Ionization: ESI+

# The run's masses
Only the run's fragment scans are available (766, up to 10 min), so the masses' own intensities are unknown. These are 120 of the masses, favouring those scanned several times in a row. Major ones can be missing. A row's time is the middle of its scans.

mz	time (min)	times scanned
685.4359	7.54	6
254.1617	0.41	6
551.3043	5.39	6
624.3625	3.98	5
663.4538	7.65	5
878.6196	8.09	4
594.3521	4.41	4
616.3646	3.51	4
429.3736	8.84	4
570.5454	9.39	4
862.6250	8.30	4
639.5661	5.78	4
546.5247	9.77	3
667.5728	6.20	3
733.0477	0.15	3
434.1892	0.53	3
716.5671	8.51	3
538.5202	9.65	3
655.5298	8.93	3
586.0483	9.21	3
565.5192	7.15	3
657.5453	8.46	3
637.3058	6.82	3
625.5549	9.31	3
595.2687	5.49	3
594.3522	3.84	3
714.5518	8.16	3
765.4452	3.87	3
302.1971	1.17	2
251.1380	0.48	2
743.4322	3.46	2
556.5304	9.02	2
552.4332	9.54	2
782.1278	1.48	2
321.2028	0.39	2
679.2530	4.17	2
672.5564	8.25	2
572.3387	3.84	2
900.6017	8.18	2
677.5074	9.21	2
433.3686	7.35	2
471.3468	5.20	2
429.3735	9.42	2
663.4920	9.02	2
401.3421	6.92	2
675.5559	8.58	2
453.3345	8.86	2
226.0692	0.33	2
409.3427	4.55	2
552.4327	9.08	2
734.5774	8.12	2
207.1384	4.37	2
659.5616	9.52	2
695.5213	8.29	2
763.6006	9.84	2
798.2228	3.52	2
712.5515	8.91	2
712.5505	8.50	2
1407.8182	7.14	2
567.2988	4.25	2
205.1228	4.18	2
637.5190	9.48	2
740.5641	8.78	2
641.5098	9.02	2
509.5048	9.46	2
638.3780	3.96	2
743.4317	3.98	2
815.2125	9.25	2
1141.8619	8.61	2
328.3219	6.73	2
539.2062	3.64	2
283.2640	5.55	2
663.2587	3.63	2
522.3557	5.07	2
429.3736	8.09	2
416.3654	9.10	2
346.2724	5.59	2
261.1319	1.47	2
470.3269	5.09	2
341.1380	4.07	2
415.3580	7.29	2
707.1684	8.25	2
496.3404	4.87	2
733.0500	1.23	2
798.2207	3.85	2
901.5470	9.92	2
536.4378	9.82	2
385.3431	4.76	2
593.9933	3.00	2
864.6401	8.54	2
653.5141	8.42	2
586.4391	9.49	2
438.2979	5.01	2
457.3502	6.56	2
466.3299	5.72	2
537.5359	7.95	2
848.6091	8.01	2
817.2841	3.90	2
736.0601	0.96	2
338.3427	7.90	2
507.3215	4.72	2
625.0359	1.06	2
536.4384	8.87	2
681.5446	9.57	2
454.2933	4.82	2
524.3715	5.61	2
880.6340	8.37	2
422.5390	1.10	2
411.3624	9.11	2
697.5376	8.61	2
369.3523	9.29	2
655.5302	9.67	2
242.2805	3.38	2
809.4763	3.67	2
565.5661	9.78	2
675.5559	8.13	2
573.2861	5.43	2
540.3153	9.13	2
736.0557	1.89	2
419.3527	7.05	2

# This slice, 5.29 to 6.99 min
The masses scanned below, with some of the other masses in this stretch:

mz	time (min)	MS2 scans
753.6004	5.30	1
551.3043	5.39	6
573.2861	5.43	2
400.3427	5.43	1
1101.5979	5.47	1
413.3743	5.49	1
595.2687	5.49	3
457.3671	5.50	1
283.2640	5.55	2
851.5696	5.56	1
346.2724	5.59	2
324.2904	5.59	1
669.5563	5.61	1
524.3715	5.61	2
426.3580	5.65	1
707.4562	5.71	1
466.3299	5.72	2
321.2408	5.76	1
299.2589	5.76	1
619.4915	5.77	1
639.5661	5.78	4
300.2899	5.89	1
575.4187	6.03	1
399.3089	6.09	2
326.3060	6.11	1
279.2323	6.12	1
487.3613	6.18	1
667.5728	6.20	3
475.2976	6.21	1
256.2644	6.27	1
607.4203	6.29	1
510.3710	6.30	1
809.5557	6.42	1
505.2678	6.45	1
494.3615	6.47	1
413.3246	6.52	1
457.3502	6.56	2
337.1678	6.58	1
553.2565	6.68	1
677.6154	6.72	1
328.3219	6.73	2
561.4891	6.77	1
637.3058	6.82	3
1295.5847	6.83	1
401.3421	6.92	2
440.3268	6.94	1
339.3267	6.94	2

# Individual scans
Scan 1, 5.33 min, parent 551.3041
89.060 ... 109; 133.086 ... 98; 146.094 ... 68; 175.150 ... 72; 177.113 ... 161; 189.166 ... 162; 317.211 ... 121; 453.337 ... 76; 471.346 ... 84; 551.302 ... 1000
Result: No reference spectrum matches. Formula: undetermined. Low-mass fragments fit 89.060 C4H9O2+.

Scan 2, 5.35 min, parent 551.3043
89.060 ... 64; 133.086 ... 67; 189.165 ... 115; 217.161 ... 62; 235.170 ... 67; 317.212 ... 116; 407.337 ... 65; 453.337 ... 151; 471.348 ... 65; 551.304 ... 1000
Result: C30H47O7S+; most likely C30H46O7S as [M+H]+. No structure assigned. Estimated probability 0.95. Likely class: Prenol lipids.
Possible structures for C30H46O7S [M+H]+ (probability):
- CC1(C(=O)O)CCC2(C)CCC3(C)C(=CC(=O)C4C5(C)CCC(OS(=O)(=O)O)C(C)(C)C5CCC43C)C2C1 (in silico) (20%)
- not listed (80%)

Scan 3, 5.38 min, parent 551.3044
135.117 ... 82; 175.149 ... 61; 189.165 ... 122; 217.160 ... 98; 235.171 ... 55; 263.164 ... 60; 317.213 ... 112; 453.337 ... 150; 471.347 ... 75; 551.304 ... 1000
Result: C30H47O7S+; most likely C30H46O7S as [M+H]+. No structure assigned. Estimated probability 0.98. Likely class: Prenol lipids.
Possible structures for C30H46O7S [M+H]+ (probability):
- CC1(C(=O)O)CCC2(C)CCC3(C)C(=CC(=O)C4C5(C)CCC(OS(=O)(=O)O)C(C)(C)C5CCC43C)C2C1 (in silico) (20%)
- not listed (80%)

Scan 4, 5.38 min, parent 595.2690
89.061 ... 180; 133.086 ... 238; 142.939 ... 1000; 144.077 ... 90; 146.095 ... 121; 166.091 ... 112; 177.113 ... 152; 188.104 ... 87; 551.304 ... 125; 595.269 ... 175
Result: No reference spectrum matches. Formula: undetermined. Low-mass fragments fit 144.077 C5H10N3O2+, 89.061 C4H9O2+.

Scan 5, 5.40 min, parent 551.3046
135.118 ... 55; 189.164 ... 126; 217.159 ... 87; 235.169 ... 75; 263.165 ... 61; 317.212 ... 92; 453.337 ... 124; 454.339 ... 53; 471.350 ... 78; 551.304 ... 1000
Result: C30H47O7S+; most likely C30H46O7S as [M+H]+. No structure assigned. Estimated probability 0.99. Likely class: Prenol lipids.
Possible structures for C30H46O7S [M+H]+ (probability):
- CC1(C(=O)O)CCC2(C)CCC3(C)C(=CC(=O)C4C5(C)CCC(OS(=O)(=O)O)C(C)(C)C5CCC43C)C2C1 (in silico) (20%)
- not listed (80%)

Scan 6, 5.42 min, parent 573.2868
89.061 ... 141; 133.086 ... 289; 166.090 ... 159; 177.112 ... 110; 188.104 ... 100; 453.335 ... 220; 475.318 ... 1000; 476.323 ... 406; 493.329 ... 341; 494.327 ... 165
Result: Appears at about the same time as scan 2, and together they fit one molecule, C30H46O7S, as [M+H]+ there and [M+Na]+ here. The ion is then C30H46NaO7S+.

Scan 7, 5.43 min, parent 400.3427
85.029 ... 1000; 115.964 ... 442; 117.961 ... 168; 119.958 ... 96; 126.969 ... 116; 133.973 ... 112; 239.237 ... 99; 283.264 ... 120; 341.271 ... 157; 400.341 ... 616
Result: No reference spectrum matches. Formula: undetermined. Neutral losses: C3H9N to 341.271. Low-mass fragments fit 85.029 C4H5O2+.

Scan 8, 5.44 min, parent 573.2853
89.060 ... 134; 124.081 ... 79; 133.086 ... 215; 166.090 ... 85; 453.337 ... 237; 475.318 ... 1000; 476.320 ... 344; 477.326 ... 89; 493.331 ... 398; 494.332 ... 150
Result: Comes out with scan 2, and together they fit one molecule, C30H46O7S, as [M+H]+ there and [M+Na]+ here. So this ion is probably C30H46NaO7S+.

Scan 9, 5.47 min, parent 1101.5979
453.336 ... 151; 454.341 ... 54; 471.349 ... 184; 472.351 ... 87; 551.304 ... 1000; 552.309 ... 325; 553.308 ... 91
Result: Best ion formula, uncertain: C60H93O14S2+. Much of the strong signal is not assigned to this ion.

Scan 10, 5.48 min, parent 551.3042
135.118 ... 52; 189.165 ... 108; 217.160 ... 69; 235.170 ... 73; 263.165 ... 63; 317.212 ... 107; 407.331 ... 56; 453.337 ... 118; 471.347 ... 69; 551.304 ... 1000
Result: C30H47O7S+; most likely C30H46O7S as [M+H]+. No structure assigned. Estimated probability 0.99. Likely class: Prenol lipids.
Possible structures for C30H46O7S [M+H]+ (probability):
- CC1(C(=O)O)CCC2(C)CCC3(C)C(=CC(=O)C4C5(C)CCC(OS(=O)(=O)O)C(C)(C)C5CCC43C)C2C1 (in silico) (20%)
- not listed (80%)

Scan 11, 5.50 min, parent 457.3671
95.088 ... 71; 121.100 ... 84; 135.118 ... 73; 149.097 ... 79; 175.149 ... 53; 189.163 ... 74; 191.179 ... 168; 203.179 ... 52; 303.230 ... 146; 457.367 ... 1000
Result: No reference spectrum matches. Formula: undetermined. Low-mass fragments fit 149.097 C10H13O+, 135.118 C10H15+.

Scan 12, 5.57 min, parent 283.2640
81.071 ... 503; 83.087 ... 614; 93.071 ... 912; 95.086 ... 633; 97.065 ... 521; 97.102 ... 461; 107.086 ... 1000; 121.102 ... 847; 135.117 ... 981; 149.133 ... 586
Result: The ion is C18H35O2+. Estimated probability 1.00. Likely class: Fatty Acyls.

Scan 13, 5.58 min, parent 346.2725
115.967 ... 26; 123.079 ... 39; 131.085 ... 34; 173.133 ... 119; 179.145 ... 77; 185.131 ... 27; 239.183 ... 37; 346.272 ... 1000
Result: Likely the lipid NAE 18:2 (C20H37NO2, [M+Na]+). Another ion of the same compound would help confirm this. Estimated probability 0.78.

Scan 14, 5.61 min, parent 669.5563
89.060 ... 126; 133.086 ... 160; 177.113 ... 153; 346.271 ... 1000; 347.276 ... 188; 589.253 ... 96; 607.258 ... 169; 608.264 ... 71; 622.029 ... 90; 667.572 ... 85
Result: Elutes with scan 13, and together they fit one molecule, C20H37NO2, as [M+Na]+ there and [2M+Na]+ here. So this ion is probably C40H74N2NaO4+.

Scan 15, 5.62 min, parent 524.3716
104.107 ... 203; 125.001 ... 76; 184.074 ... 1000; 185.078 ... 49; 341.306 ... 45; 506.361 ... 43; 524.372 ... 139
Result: lysophosphatidylcholine; LPC 18:0; C26H54NO7P; [M+H]+.

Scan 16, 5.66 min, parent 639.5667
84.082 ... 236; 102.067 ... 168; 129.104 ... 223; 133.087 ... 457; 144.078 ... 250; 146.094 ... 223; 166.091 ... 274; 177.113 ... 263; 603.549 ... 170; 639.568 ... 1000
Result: The ion is C38H75N2O5+. This scan alone may not settle the call.

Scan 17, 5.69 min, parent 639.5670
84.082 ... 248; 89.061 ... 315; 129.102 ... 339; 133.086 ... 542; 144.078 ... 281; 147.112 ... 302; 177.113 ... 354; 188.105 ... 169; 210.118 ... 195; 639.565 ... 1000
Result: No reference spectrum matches. Formula: undetermined. Low-mass fragments fit 84.082 C5H10N+.

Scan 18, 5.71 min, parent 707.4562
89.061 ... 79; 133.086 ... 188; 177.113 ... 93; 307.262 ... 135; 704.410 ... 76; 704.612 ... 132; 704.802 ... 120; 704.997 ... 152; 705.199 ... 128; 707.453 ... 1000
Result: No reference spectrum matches. Formula: undetermined.

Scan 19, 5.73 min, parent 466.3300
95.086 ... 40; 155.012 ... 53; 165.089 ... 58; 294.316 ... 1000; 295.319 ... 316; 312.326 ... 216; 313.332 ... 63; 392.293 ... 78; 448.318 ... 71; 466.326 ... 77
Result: C23H49NO6P+; most likely C23H48NO6P as [M+H]+. No structure assigned. Estimated probability 0.98. Likely class: Glycerophospholipids.
Possible structures for C23H48NO6P [M+H]+ (probability):
- CCCCCCCCC=CCCCCCCCCNCCOP(=O)(O)OCC(O)CO (in silico) (9%)
- not listed (91%)

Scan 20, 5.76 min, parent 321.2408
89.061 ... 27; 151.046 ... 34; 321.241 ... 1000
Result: The ion is C18H34NaO3+. This scan alone may not settle the call.

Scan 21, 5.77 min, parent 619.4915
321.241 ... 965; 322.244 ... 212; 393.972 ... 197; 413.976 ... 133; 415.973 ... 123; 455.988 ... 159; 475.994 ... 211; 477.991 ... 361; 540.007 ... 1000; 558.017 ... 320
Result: The ion is C36H68NaO6+. Much of the strong signal is not assigned to this ion.

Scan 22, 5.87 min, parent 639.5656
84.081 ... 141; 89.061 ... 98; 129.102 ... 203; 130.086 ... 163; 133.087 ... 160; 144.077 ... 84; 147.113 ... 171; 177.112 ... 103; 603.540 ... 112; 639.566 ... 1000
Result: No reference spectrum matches. Formula: undetermined. Low-mass fragments fit 144.077 C5H10N3O2+, 133.087 C6H13O3+, 89.061 C4H9O2+, 84.081 C5H10N+.

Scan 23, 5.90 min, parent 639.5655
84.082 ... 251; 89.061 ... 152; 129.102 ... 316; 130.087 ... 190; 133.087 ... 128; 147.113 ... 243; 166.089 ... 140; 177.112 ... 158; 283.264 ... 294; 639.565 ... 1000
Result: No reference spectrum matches. Formula: undetermined. Low-mass fragments fit 147.113 C6H15N2O2+, 133.087 C6H13O3+, 130.087 C6H12NO2+, 89.061 C4H9O2+.

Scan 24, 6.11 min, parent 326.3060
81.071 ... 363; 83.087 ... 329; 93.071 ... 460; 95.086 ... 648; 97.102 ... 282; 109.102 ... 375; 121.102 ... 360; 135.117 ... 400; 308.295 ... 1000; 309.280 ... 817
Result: A weak lead: NAE 18:1, C20H39NO2, [M+H]+. Estimated probability 0.51.

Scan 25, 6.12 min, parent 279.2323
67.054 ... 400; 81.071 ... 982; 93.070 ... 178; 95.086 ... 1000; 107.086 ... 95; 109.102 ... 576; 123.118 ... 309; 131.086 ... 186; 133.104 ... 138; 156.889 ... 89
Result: Likely the lipid FA 18:3 (C18H30O2, [M+H]+). Estimated probability 0.80.

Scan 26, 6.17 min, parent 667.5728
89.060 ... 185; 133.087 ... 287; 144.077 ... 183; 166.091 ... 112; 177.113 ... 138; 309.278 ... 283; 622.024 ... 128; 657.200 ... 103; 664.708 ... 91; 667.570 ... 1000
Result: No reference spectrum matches. Formula: undetermined. Low-mass fragments fit 144.077 C5H10N3O2+, 133.087 C6H13O3+, 89.060 C4H9O2+.

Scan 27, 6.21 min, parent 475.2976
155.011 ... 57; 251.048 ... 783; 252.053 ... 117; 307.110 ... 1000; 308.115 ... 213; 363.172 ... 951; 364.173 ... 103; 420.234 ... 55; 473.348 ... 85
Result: C28H44O4P+; most likely C28H43O4P as [M+H]+. No structure assigned. Estimated probability 0.90.

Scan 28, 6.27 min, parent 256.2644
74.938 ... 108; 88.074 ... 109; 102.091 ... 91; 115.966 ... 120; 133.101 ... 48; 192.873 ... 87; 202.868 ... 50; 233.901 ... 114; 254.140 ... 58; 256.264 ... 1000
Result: The ion is C16H34NO+. This scan alone may not settle the call.

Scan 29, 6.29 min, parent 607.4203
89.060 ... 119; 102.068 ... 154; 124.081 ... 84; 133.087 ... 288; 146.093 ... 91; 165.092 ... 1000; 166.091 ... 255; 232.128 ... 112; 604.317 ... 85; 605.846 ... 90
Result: Best ion formula, uncertain: C35H59O8+. Estimated probability 0.79.

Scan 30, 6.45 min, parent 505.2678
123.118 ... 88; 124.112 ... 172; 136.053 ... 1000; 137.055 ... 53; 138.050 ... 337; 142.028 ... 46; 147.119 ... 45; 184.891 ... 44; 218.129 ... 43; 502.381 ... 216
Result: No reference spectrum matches. Formula: undetermined. Low-mass fragments fit 124.112 C8H14N+, 123.118 C9H15+.

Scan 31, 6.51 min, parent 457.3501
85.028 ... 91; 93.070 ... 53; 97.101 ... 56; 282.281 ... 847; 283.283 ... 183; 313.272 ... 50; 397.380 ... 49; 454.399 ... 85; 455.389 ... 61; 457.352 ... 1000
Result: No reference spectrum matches. Formula: undetermined. Low-mass fragments fit 97.101 C7H13+, 93.070 C7H9+, 85.028 C4H5O2+.

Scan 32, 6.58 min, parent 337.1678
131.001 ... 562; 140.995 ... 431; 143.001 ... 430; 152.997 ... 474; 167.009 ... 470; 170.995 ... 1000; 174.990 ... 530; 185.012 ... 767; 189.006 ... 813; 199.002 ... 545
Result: Reads as metal adduct ion. This scan alone may not settle the call. Estimated probability 0.69.

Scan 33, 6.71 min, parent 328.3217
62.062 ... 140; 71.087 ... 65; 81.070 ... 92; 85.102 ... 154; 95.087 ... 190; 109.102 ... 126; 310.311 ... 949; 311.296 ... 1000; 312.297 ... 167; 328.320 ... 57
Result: Tentatively NAE 18:0, CCCCCCCCCCCCCCCCCC(=O)NCCO or a related isomer (C20H41NO2, [M+H]+). Estimated probability 0.58. Likely class: Organonitrogen compounds.

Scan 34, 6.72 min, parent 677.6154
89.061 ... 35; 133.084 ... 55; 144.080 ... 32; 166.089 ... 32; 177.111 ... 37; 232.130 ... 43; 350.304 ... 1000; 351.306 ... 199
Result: Tentatively NAE 18:0, CCCCCCCCCCCCCCCCCC(=O)NCCO or a related isomer (C20H41NO2, [2M+Na]+). Estimated probability 0.52. Likely class: Organonitrogen compounds. Another ion of the same compound would help confirm this.

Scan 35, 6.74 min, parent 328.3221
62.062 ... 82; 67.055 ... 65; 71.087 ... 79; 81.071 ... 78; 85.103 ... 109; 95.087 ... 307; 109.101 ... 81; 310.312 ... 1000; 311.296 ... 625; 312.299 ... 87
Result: Likely NAE 18:0, CCCCCCCCCCCCCCCCCC(=O)NCCO or a close isomer (C20H41NO2, [M+H]+). Estimated probability 0.79. Likely class: Organonitrogen compounds.

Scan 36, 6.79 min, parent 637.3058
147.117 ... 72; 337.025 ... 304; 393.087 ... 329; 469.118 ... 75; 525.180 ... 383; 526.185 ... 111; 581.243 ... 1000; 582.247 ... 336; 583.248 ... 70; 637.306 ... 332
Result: Best ion formula, uncertain: C33H51O8P2+. Estimated probability 0.58.

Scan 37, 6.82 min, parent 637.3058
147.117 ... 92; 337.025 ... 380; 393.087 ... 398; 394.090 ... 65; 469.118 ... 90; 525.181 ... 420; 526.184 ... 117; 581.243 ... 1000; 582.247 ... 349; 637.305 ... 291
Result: Best ion formula, uncertain: C33H51O8P2+. Estimated probability 0.58.

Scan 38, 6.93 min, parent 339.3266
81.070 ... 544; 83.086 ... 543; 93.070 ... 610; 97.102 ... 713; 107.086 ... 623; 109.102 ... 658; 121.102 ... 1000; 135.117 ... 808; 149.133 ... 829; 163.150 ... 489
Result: C22H43O2+; most likely C22H42O2 as [M+H]+. No structure assigned. Estimated probability 0.74.

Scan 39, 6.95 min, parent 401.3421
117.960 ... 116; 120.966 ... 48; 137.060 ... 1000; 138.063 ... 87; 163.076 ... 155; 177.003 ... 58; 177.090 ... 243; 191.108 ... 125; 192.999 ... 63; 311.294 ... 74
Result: Best ion formula, uncertain: C27H45O2+. This scan alone may not settle the call. Estimated probability 0.78.
Possible structures for C27H44O2 [M+H]+ (probability):
- 2,8-dimethyl-2-(4,8,12-trimethyltridecyl)chromen-6-ol, Cc1cc(O)cc2c1OC(C)(CCCC(C)CCCC(C)CCCC(C)C)C=C2 (11%)
- CC(C)=CCCC(C)CCCC(C)CCCC1(C)CCc2cc(O)cc(C)c2O1 (4%)
- not listed (85%)

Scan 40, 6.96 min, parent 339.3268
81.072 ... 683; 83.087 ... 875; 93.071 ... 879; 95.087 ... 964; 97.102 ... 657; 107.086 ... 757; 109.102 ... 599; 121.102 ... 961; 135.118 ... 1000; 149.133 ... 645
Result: A weak lead: FA 18:1 ester of butanol, C22H42O2, [M+H]+. Estimated probability 0.64.

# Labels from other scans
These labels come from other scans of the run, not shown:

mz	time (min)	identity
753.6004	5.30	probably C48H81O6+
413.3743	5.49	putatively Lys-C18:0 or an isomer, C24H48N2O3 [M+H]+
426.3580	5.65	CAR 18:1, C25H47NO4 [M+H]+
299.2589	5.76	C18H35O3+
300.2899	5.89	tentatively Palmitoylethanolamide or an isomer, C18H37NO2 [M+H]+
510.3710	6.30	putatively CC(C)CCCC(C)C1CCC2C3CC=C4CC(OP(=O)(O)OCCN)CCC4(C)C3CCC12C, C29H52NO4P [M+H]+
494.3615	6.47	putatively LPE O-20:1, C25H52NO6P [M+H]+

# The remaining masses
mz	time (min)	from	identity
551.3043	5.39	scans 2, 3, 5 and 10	probably C30H46O7S [M+H]+
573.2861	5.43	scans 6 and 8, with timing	probably [M+Na]+ of the molecule that gives 551.3043 (C30H46O7S)
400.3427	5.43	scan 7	not assigned
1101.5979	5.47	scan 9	tentatively C60H93O14S2+ (the spectrum may be mixed)
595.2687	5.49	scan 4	not assigned
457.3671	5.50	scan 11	not assigned
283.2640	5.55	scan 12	C18H35O2+
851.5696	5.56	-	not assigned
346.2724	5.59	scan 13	likely NAE 18:2, C20H37NO2 [M+Na]+
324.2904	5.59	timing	probably [M+H]+ of the molecule that gives 346.2724 (likely NAE 18:2)
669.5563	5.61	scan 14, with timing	probably [2M+Na]+ of the molecule that gives 346.2724 (likely NAE 18:2)
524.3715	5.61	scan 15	LPC 18:0, C26H54NO7P [M+H]+
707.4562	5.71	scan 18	not assigned
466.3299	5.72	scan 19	probably C23H48NO6P [M+H]+
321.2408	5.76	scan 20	probably C18H34NaO3+
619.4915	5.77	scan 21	probably C36H68NaO6+ (the spectrum may be mixed)
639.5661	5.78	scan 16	probably C38H75N2O5+
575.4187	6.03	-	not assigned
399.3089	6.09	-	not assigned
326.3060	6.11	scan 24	tentatively NAE 18:1, C20H39NO2 [M+H]+
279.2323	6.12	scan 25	likely FA 18:3, C18H30O2 [M+H]+
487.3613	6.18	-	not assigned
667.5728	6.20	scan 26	not assigned
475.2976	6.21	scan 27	probably C28H43O4P [M+H]+
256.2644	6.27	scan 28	probably C16H34NO+
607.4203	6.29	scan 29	tentatively C35H59O8+
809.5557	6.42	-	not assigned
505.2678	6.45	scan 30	not assigned
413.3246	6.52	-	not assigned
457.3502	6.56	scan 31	not assigned
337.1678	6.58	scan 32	probably a metal adduct ion
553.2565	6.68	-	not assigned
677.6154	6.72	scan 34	tentatively NAE 18:0 or an isomer, C20H41NO2 [2M+Na]+
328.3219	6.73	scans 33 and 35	likely NAE 18:0 or an isomer, C20H41NO2 [M+H]+
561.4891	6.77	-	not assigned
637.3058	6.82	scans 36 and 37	tentatively C33H51O8P2+
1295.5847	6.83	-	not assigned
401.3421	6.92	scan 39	tentatively C27H45O2+
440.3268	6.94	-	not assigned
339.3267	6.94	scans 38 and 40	tentatively FA 18:1 ester of butanol, C22H42O2 [M+H]+

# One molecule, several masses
- At 5.39 min, 2 masses probably come from one molecule, C30H46O7S: 551.3043 [M+H]+ and 573.2861 [M+Na]+.
- At 5.59 min, 3 masses probably come from one molecule, likely NAE 18:2 (C20H37NO2): 346.2724 [M+Na]+, 324.2904 [M+H]+ and 669.5563 [2M+Na]+.